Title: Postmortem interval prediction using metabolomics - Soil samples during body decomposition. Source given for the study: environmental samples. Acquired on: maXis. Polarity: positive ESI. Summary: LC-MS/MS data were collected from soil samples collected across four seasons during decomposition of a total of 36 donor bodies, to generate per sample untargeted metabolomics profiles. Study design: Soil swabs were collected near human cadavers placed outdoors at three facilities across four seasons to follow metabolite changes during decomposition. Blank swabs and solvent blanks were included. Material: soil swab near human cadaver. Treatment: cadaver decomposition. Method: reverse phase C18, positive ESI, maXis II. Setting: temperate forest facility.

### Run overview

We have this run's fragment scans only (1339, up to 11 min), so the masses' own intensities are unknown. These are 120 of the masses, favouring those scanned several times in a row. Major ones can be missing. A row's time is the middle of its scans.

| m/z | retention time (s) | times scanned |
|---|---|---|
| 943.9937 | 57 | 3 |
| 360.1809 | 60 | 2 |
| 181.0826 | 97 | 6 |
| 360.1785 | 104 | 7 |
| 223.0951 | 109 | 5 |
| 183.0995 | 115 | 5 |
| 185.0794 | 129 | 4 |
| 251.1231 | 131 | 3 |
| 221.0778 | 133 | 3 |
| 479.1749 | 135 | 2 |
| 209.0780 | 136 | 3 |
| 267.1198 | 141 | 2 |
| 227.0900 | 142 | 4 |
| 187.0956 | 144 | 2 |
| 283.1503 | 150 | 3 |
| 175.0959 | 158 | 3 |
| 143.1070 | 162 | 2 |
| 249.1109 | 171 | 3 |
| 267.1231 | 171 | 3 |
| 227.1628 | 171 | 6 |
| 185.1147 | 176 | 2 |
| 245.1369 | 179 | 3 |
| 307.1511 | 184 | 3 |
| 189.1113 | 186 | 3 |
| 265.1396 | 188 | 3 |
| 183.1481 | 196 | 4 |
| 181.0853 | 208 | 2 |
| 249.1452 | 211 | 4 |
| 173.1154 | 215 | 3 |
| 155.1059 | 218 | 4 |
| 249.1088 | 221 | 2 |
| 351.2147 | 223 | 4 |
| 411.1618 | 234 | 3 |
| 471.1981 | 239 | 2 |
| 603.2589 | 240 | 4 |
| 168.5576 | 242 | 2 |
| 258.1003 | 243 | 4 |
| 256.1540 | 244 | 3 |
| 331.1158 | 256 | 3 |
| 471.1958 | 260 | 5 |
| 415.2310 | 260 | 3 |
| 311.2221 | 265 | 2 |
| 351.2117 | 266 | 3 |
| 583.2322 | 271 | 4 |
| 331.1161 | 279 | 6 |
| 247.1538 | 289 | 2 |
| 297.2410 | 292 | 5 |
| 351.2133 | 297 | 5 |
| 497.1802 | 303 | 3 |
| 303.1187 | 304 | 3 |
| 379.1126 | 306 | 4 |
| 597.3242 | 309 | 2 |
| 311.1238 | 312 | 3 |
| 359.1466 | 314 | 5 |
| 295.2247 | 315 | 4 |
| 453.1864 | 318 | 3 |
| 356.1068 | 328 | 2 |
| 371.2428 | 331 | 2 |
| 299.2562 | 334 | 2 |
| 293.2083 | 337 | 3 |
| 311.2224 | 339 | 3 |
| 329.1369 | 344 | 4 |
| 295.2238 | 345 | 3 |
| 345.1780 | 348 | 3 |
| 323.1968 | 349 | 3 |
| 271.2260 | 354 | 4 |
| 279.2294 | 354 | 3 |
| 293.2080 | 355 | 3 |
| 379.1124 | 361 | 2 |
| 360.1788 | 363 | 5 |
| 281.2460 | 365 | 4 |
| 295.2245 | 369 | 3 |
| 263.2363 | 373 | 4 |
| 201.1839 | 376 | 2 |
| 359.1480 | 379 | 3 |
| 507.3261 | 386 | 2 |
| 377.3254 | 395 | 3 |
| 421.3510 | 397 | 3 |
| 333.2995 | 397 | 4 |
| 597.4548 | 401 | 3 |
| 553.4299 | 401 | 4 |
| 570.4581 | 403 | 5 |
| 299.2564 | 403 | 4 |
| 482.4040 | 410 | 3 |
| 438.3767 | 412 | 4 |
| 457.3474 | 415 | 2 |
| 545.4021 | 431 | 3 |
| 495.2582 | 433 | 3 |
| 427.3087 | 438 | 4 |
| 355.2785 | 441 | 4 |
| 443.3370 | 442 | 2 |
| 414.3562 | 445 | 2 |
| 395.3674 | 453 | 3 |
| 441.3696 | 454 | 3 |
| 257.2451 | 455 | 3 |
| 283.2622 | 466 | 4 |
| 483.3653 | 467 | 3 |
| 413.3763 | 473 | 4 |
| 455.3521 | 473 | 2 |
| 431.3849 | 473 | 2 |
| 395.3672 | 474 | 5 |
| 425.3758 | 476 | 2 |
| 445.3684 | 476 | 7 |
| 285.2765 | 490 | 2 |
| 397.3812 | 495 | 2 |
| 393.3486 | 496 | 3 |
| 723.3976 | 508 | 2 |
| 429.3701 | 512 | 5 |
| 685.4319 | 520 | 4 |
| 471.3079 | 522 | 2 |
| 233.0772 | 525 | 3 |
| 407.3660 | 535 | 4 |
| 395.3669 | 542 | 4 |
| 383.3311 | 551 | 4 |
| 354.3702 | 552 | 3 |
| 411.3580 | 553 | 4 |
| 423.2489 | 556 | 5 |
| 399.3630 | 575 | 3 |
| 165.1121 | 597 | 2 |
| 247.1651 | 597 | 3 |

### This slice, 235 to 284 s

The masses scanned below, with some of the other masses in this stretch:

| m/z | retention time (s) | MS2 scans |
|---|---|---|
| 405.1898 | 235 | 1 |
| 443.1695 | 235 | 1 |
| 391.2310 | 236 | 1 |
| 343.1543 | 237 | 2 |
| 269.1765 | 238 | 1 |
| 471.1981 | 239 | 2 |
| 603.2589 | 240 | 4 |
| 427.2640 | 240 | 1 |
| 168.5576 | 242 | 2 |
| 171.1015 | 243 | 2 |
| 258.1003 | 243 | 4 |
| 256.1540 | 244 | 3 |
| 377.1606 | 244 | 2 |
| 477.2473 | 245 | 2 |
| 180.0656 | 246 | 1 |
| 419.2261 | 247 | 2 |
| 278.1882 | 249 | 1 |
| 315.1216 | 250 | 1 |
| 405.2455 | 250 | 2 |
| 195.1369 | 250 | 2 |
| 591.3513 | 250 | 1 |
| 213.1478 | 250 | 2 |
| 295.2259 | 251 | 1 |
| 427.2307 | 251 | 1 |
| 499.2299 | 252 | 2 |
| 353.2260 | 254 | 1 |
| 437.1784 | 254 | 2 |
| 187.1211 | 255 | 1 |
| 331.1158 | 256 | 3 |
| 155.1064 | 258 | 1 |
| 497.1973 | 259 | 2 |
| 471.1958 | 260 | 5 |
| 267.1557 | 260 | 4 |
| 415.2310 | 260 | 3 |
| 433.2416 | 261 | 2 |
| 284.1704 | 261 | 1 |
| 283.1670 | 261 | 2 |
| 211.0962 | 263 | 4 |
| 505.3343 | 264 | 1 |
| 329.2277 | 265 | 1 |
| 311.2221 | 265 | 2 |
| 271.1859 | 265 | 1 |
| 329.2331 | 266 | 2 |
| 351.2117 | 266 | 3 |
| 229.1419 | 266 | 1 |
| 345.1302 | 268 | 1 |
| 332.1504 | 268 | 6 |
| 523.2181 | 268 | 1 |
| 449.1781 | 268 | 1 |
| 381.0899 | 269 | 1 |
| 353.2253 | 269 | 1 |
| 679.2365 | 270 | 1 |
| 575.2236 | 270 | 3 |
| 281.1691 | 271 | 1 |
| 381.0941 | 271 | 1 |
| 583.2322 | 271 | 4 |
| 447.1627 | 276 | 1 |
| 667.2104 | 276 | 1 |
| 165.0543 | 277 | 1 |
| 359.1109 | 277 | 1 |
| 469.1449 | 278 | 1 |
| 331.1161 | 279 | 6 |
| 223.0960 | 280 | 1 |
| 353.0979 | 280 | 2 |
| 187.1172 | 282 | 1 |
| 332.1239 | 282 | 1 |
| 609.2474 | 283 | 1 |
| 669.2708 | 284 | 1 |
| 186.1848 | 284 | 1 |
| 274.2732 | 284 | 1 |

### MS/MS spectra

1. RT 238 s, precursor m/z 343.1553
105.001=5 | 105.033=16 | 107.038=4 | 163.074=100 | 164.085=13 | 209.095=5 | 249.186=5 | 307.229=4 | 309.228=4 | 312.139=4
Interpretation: Tentatively Di(propylene glycol) dibenzoate, CC(COCC(C)OC(=O)c1ccccc1)OC(=O)c1ccccc1 (C20H22O5, [M+H]+).
Assigned peaks:
- 105.033 C7H5O+
- 163.074 C10H11O2+
- 209.095 C15H13O+
Possible structures for C20H22O5 [M+H]+ (probability):
- 60% Di(propylene glycol) dibenzoate, CC(COCC(C)OC(=O)c1ccccc1)OC(=O)c1ccccc1
- 4% 2-(2-benzoyloxypropoxy)propyl benzoate, CC(COC(=O)c1ccccc1)OCC(C)OC(=O)c1ccccc1
- 36% none of these

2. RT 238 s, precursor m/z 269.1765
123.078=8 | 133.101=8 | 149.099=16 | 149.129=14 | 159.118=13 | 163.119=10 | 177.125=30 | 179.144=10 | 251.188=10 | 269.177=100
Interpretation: Tentative composition C15H25O4+. A better scan would help confirm this.

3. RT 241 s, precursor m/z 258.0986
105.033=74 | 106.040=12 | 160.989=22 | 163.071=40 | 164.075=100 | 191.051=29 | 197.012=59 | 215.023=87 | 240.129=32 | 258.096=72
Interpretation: Probably not a sample metabolite as such: calcium adduct ion, CaC10H20NO4+.

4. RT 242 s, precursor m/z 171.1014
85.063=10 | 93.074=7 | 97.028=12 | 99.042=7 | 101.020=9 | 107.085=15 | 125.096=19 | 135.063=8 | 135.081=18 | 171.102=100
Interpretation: Ion C9H15O3+, likely [M+H]+ of C9H14O3; structure open.
Assigned peaks:
- 85.063 C5H9O+ loss of C4H6O2
- 97.028 C5H5O2+ loss of C4H10O
- 107.085 C8H11+ loss of CH2O2 + H2O
- 125.096 C8H13O+ loss of CH2O2
- 135.081 C9H11O+ loss of 2 H2O
- 171.102 C9H15O3+ (precursor)

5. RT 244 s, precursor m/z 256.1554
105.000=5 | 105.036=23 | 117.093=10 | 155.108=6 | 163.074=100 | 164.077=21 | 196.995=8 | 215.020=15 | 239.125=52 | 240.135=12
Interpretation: Ion C13H22NO4+, likely [M+NH4]+ of C13H18O4; structure open. Class: Benzene and substituted derivatives. A better scan would help confirm this.
Assigned peaks:
- 155.108 C9H15O2+
- 163.074 C10H11O2+
- 239.125 C13H19O4+ loss of NH3

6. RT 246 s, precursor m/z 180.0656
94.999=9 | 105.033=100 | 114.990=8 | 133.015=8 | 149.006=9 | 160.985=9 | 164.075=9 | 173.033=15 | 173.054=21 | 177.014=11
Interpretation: Tentative composition C9H10NO3+.
Assigned peaks:
- 105.033 C7H5O+ loss of C2H5NO2

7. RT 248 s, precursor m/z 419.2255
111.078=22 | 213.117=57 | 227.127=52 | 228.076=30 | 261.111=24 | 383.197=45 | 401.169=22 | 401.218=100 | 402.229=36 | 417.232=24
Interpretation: Tentative composition C20H35O9+. A better scan would help confirm this.

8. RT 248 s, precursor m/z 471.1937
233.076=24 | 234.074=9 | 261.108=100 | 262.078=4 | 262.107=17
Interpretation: Ion C24H32NaO8+, likely [M+Na]+ of C24H32O8; structure open. A better scan would help confirm this.
Assigned peaks:
- 233.076 C11H14NaO4+
- 261.108 C13H18NaO4+

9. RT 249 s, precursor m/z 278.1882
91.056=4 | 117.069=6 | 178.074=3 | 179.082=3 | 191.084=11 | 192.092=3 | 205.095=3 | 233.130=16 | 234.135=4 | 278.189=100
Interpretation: The ion is C20H24N+. A better scan would help confirm this.
Assigned peaks:
- 117.069 C9H9+
- 191.084 C15H11+ loss of C5H13N
- 233.130 C18H17+ loss of C2H7N
- 278.189 C20H24N+ (precursor)

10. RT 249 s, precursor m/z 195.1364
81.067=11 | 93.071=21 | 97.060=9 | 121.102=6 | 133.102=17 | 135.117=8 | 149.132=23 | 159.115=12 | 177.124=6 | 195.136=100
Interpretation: The ion is C12H19O2+. A better scan would help confirm this.
Assigned peaks:
- 93.071 C7H9+
- 121.102 C9H13+ loss of C3H6O2
- 133.102 C10H13+ loss of C2H6O2
- 135.117 C10H15+ loss of C2H4O2
- 149.132 C11H17+ loss of CH2O2
- 195.136 C12H19O2+ (precursor)

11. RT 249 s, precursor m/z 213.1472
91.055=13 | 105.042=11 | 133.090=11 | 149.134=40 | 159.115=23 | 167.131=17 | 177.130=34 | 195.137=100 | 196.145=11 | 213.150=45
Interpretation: Ion C12H21O3+, likely [M+H]+ of C12H20O3; structure open.
Assigned peaks:
- 91.055 C7H7+
- 149.134 C11H17+ loss of CH2O2 + H2O
- 159.115 C12H15+ loss of 3 H2O
- 195.137 C12H19O2+ loss of H2O
- 213.150 C12H21O3+ (precursor)

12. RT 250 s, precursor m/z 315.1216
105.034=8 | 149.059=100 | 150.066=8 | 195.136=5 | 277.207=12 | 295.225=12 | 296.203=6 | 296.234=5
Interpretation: Tentative composition C18H19O5+.
Assigned peaks:
- 105.034 C7H5O+
- 149.059 C9H9O2+
Possible structures for C18H18O5 [M+H]+ (probability):
- 41% Diethylene glycol dibenzoate, O=C(OCCOCCOC(=O)c1ccccc1)c1ccccc1
- 59% none of these

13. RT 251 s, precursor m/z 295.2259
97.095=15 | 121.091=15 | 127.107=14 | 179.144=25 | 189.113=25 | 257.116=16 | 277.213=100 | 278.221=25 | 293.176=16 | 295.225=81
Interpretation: Tentative composition C18H31O3+.

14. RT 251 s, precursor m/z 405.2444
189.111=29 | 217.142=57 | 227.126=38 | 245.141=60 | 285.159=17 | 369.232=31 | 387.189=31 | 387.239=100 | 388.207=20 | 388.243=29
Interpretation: The ion is C20H37O8+. A better scan would help confirm this.

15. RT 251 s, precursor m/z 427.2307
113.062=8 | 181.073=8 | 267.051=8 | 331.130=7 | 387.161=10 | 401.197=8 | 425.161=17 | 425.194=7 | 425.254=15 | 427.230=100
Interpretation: The ion is C20H36NaO8+. This ion alone may not settle the call.

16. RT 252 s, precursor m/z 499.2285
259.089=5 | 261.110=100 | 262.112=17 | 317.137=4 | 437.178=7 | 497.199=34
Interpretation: Tentative composition C26H36NaO8+.

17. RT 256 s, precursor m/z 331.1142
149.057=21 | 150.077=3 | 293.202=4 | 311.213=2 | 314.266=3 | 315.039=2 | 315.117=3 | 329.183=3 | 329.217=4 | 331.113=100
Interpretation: Tentative composition C16H20NaO6+.

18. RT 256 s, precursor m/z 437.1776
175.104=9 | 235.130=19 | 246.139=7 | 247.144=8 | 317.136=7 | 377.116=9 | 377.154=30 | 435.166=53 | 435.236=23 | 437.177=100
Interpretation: Tentative composition C20H30NaO9+.

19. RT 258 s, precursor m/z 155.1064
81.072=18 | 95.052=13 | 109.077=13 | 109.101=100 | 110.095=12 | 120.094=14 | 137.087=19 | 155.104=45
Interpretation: Ion C9H15O2+, likely [M+H]+ of C9H14O2; structure open.
Assigned peaks:
- 109.101 C8H13+ loss of CH2O2
Possible structures for C9H14O2 [M+H]+ (probability):
- 7% bicyclo[2.2.2]octane-2-carboxylic acid, O=C(O)C1CC2CCC1CC2
- 4% 7-methylbicyclo[2.2.1]heptane-7-carboxylic acid, CC1(C(=O)O)C2CCC1CC2
- 89% none of these

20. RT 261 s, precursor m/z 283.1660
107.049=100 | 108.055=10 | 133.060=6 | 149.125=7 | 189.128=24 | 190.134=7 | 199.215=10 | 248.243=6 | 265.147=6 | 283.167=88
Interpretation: Tentative composition C19H23O2+. A better scan would help confirm this.
Assigned peaks:
- 107.049 C7H7O+
- 189.128 C13H17O+ loss of C6H6O
- 283.167 C19H23O2+ (precursor)

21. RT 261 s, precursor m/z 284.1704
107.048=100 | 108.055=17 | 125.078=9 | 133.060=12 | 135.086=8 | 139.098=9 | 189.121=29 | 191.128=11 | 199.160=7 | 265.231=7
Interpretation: Tentative composition C19H23O2+. The selected precursor is its M+1 isotope peak.

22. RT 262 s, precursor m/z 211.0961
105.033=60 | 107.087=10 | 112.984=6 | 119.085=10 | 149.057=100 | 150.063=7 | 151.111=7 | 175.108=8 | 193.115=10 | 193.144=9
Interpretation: Tentative composition C11H15O4+. A better scan would help confirm this. Much of the strong signal is not assigned to this ion.

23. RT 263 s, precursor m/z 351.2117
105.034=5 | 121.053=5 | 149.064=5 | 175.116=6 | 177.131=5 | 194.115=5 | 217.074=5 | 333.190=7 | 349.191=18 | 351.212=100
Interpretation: The ion is C18H32NaO5+. This ion alone may not settle the call.

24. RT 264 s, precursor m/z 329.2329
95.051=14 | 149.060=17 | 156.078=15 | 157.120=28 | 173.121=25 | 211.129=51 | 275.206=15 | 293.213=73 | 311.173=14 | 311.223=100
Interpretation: Tentative composition C18H33O5+. A better scan would help confirm this.

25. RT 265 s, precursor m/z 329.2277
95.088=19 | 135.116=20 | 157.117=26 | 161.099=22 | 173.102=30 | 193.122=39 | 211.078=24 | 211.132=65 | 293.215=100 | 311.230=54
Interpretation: Tentative composition C18H33O5+. A better scan would help confirm this. Much of the strong signal is not assigned to this ion.

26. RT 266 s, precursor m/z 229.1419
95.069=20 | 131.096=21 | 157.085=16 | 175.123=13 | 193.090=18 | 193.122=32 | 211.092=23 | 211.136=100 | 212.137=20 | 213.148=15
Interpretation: Tentative composition C12H21O4+. A better scan would help confirm this. Much of the strong signal is not assigned to this ion.

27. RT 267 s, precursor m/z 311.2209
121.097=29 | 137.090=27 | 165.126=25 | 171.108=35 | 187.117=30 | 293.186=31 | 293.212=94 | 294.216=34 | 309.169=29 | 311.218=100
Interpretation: Tentative composition C18H31O4+. Much of the strong signal is not assigned to this ion.

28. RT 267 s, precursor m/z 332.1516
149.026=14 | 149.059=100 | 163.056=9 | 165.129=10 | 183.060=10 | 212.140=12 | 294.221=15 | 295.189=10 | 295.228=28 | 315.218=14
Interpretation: Tentative composition C18H22NO5+. A better scan would help confirm this.
Assigned peaks:
- 149.059 C9H9O2+
- 163.056 C13H7+
- 165.129 C11H17O+

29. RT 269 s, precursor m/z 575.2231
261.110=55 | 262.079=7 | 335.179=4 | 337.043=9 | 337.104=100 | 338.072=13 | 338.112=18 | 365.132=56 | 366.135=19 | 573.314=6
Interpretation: Ion C31H36NaO9+, likely [M+Na]+ of C31H36O9; structure open.
Assigned peaks:
- 365.132 C20H22NaO5+

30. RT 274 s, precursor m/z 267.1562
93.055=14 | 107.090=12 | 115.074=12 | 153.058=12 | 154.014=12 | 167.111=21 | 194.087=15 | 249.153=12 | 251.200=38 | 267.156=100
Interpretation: Tentative composition C15H23O4+. A better scan would help confirm this.

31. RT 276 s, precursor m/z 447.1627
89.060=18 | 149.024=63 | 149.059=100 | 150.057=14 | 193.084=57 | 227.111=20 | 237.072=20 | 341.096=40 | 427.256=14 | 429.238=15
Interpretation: Ion C23H27O9+, likely [M+H]+ of C23H26O9; structure open. A better scan would help confirm this.
Assigned peaks:
- 89.060 C4H9O2+
- 149.024 C8H5O3+
- 149.059 C9H9O2+
- 193.084 C11H13O3+
- 227.111 C8H19O7+
Possible structures for C23H26O9 [M+H]+ (probability):
- 20% O=C(OCCOCCOC(=O)c1ccccc1C(=O)OCCOCCO)c1ccccc1 (in silico)
- 80% none of these

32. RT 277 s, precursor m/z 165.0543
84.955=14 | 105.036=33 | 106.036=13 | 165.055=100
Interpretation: Tentative composition C9H9O3+.

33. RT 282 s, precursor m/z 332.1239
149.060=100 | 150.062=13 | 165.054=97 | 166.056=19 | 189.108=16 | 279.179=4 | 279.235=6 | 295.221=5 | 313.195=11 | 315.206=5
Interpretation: Formula candidates: C16H18N3O5+, score 0.45. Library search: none.

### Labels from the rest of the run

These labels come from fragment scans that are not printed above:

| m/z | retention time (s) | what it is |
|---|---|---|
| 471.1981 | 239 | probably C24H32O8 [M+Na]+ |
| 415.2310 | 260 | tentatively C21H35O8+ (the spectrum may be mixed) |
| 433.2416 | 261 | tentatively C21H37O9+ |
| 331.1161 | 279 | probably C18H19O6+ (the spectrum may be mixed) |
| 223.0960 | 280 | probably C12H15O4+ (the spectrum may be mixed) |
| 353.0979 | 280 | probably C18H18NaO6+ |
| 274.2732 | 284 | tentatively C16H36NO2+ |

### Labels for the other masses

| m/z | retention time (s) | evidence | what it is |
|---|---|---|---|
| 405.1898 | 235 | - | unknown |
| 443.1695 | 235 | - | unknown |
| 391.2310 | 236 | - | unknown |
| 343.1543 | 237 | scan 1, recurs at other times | tentatively Di(propylene glycol) dibenzoate, C20H22O5 [M+H]+, usually a lab contaminant (perhaps background, or a peak's tail) |
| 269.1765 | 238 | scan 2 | tentatively C15H25O4+ |
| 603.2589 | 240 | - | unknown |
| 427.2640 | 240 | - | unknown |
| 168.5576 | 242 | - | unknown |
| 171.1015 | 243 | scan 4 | probably C9H14O3 [M+H]+ |
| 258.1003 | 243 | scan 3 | probably a calcium adduct ion |
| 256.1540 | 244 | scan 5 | probably C13H18O4 [M+NH4]+ |
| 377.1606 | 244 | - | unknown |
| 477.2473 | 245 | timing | probably [2M+H]+ of the molecule that gives 256.1540 (C13H18O4) |
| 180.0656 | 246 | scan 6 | tentatively C9H10NO3+ |
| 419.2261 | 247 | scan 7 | tentatively C20H35O9+ |
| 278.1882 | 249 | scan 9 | probably C20H24N+ |
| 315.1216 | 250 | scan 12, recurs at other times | tentatively C18H19O5+ (perhaps background, or a peak's tail) |
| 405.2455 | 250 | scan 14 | probably C20H37O8+ |
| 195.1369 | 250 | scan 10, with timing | probably [M+H-H2O]+ of the molecule that gives 213.1478 (C12H20O3) |
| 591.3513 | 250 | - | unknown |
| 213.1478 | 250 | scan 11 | probably C12H20O3 [M+H]+ |
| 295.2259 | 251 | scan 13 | tentatively C18H31O3+ |
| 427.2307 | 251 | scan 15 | probably C20H36NaO8+ |
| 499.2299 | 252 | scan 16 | tentatively C26H36NaO8+ |
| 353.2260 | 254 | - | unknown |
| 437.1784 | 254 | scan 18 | tentatively C20H30NaO9+ |
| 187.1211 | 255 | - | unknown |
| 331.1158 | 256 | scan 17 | tentatively C16H20NaO6+ |
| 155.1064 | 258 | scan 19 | probably C9H14O2 [M+H]+ |
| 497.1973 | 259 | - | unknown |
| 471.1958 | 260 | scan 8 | probably C24H32O8 [M+Na]+ |
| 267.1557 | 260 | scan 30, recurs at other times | tentatively C15H23O4+ (perhaps background, or a peak's tail) |
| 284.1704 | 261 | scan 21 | perhaps an isotope peak of C19H23O2+ |
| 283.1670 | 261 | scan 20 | tentatively C19H23O2+ |
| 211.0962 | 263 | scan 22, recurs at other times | tentatively C11H15O4+ (the spectrum may be mixed) (perhaps background, or a peak's tail) |
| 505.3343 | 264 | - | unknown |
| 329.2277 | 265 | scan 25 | tentatively C18H33O5+ (the spectrum may be mixed) |
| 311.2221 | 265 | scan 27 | tentatively C18H31O4+ (the spectrum may be mixed) |
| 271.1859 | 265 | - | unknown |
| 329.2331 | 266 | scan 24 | tentatively C18H33O5+ |
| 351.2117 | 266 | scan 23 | probably C18H32NaO5+ |
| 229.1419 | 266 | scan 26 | tentatively C12H21O4+ (the spectrum may be mixed) |
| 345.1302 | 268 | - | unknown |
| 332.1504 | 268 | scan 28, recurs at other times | tentatively C18H22NO5+ (perhaps background, or a peak's tail) |
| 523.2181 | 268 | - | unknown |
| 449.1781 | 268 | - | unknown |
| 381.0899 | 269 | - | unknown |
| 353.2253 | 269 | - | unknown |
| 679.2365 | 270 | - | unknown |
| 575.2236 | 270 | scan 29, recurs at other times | probably C31H36O9 [M+Na]+ (perhaps background, or a peak's tail) |
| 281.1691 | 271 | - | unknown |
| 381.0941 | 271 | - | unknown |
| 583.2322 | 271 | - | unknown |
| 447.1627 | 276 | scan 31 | probably C23H26O9 [M+H]+ |
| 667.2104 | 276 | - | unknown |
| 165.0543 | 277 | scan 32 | tentatively C9H9O3+ |
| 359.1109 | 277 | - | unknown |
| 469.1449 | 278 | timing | probably [M+Na]+ of the molecule that gives 447.1627 (C23H26O9) |
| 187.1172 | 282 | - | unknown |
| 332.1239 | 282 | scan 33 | unknown |
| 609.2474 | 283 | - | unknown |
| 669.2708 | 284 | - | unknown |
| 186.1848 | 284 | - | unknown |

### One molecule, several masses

- At 244 s, 2 masses probably come from one molecule, C13H18O4: 256.1540 [M+NH4]+ and 477.2473 [2M+H]+.
- At 250 s, 2 masses probably come from one molecule, C12H20O3: 213.1478 [M+H]+ and 195.1369 [M+H-H2O]+.
- At 276 s, 2 masses probably come from one molecule, C23H26O9: 447.1627 [M+H]+ and 469.1449 [M+Na]+.